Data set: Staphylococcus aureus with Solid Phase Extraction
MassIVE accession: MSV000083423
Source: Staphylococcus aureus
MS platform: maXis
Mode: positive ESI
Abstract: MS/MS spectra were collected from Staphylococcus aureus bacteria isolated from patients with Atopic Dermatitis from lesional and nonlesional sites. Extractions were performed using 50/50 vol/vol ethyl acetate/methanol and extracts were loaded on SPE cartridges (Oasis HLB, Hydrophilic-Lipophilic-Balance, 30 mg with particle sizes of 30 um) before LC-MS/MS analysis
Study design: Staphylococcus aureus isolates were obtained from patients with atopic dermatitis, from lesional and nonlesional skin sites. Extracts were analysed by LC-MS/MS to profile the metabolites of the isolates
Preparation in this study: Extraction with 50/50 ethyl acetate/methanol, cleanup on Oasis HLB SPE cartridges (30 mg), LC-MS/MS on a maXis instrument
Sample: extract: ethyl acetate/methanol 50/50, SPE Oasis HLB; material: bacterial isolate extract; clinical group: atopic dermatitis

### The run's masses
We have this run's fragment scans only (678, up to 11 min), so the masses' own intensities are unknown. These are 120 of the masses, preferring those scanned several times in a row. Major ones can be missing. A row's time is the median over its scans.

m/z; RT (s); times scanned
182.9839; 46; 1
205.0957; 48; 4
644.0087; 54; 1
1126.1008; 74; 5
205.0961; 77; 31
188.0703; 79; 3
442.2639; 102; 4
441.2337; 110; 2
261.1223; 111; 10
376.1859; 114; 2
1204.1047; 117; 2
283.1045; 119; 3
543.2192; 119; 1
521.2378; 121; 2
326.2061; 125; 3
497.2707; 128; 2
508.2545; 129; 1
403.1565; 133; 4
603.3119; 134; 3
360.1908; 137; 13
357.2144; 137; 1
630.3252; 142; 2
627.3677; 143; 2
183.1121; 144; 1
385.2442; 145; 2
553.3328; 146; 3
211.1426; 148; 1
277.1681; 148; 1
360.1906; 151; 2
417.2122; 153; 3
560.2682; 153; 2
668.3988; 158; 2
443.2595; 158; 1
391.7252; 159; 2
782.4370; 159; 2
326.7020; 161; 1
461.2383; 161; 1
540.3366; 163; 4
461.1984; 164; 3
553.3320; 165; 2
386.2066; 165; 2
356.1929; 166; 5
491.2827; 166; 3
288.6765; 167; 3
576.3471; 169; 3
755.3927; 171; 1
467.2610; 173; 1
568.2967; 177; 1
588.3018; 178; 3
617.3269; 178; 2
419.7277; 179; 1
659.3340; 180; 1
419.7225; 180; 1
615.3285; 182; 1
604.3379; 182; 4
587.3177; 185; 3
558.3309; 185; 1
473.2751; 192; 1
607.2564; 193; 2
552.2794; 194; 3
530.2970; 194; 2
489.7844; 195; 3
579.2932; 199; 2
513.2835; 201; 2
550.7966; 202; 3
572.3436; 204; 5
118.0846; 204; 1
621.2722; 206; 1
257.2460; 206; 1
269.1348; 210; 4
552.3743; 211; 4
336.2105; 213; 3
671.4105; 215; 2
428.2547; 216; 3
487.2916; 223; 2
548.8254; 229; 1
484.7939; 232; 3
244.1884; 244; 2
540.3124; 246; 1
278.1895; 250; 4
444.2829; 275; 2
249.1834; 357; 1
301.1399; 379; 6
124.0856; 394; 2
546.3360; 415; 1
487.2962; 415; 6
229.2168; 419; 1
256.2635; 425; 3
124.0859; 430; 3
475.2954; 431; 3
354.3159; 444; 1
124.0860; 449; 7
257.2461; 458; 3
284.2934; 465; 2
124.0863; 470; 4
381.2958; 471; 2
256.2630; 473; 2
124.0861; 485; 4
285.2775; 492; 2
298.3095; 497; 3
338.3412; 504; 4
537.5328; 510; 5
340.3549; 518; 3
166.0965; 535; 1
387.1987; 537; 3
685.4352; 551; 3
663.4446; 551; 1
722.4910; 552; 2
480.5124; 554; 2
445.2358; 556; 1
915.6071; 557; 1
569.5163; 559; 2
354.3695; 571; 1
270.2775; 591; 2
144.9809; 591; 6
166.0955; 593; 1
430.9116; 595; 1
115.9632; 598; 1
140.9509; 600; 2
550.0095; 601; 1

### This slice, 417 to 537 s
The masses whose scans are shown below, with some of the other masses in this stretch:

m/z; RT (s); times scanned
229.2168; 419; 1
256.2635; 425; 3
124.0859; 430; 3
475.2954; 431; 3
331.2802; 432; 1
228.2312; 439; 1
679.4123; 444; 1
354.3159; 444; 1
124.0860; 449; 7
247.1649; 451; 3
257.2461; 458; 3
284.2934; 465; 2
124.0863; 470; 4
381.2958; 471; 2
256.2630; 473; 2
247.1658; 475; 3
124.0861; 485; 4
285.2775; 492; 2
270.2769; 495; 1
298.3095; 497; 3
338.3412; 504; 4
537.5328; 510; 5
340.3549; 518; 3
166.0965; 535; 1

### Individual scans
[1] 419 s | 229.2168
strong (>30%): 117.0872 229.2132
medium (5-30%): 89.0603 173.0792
Tentative composition C14H29O2+.

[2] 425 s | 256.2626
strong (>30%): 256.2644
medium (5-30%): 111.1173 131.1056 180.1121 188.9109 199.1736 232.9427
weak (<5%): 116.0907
Tentative composition C16H34NO+. This scan alone may not settle the call.

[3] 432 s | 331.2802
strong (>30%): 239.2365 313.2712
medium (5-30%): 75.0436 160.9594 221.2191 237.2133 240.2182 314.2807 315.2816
Likely the lipid MG 16:0 (C19H38O4, [M+H]+).
Assigned peaks:
- 313.2712: C19H37O3+ (H2O lost)
- 239.2365: C16H31O+ (C3H8O3 lost)
- 75.0436: C3H7O2+

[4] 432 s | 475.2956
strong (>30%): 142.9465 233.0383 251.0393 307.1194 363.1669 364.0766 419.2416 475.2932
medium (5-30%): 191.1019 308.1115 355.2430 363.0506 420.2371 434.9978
Ion formula C28H44O4P+; adduct and structure open. This scan alone may not settle the call. Much of the strong signal is not assigned to this ion.

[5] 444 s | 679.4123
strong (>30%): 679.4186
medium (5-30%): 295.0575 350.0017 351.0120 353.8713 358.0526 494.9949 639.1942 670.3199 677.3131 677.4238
Tentative composition C39H60NaO8+. Another ion of the same compound would help confirm this.

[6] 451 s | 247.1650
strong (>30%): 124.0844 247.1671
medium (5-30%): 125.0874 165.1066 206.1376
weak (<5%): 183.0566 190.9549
Tentative composition C12H19N6+. This scan alone may not settle the call. Much of the strong signal is not assigned to this ion.

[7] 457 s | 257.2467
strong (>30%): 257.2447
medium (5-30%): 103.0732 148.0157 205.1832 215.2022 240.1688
Ion formula C16H33O2+; adduct and structure open. This scan alone may not settle the call.

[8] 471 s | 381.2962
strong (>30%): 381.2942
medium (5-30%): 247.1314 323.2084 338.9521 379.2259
Tentative composition C21H42NaO4+. Another ion of the same compound would help confirm this.

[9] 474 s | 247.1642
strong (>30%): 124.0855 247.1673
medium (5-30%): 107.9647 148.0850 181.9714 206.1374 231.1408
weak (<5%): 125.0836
Tentative composition C12H19N6+. This scan alone may not settle the call.
Assigned peaks:
- 247.1673: C12H19N6+ (precursor)
- 206.1374: C10H16N5+ (C2H3N lost)
- 148.0850: C8H10N3+ (C4H9N3 lost)
- 124.0855: C6H10N3+

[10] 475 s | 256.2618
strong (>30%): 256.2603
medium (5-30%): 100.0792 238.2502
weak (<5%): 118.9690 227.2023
Tentative composition C16H34NO+. This scan alone may not settle the call.

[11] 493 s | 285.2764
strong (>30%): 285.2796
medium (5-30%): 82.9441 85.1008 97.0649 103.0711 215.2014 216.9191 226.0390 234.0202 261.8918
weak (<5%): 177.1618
Ion formula C18H37O2+; adduct and structure open. This scan alone may not settle the call.

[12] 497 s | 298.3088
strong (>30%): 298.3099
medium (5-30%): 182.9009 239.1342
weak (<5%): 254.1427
Tentative composition C19H40NO+.

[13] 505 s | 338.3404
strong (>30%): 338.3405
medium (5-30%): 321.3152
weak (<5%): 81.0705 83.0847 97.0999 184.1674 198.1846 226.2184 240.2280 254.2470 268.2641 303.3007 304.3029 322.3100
A weak lead: FA 22:1 amide, C22H43NO, [M+H]+.
Assigned peaks:
- 338.3405: C22H44NO+ (precursor)
- 322.3100: C21H40NO+ (CH4 lost)
- 321.3152: C22H41O+ (NH3 lost)
- 303.3007: C22H39+ (H2O + NH3 lost)
- 268.2641: C17H34NO+ (C5H10 lost)
- 254.2470: C16H32NO+ (C6H12 lost)
- 198.1846: C12H24NO+
- 184.1674: C11H22NO+
- 97.0999: C7H13+
- 83.0847: C6H11+
- 81.0705: C6H9+

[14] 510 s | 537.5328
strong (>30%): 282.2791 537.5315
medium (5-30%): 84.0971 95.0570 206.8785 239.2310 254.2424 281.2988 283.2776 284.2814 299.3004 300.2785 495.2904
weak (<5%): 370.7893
Tentatively N-[2-(hexadecanoylamino)ethyl]hexadecanamide, CCCCCCCCCCCCCCCC(=O)NCCNC(=O)CCCCCCCCCCCCCCC or a related isomer (C34H68N2O2, [M+H]+). Likely class: Fatty Acyls.
Assigned peaks:
- 537.5315: C34H69N2O2+ (precursor)
- 282.2791: C18H36NO+

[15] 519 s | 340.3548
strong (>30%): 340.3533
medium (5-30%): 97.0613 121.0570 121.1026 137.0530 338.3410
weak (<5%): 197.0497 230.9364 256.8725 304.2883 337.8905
Ion formula C22H46NO+; adduct and structure open. This scan alone may not settle the call.

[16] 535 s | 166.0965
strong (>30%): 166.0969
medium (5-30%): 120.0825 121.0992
Tentative composition C8H12N3O+. This scan alone may not settle the call.

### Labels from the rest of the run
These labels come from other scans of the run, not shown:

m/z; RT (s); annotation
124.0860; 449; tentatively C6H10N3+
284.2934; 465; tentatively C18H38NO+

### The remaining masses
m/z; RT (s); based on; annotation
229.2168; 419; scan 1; tentatively C14H29O2+
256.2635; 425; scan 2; tentatively C16H34NO+
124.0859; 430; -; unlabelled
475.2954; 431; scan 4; probably C28H44O4P+ (the spectrum may be mixed)
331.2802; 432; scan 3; likely MG 16:0, C19H38O4 [M+H]+
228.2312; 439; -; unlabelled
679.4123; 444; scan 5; tentatively C39H60NaO8+
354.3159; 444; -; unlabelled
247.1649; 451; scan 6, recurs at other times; tentatively C12H19N6+ (the spectrum may be mixed) (perhaps background, or a peak's tail)
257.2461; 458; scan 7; probably C16H33O2+
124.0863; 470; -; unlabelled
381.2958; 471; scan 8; tentatively C21H42NaO4+
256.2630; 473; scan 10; tentatively C16H34NO+
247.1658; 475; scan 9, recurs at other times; tentatively C12H19N6+ (perhaps background, or a peak's tail)
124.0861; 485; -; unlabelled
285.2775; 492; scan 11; probably C18H37O2+
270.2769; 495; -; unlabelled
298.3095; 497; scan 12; tentatively C19H40NO+
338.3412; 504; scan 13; tentatively FA 22:1 amide, C22H43NO [M+H]+, usually a lab contaminant
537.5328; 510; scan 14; tentatively N-[2-(hexadecanoylamino)ethyl]hexadecanamide or an isomer, C34H68N2O2 [M+H]+, usually a lab contaminant
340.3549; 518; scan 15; probably C22H46NO+
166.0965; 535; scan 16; tentatively C8H12N3O+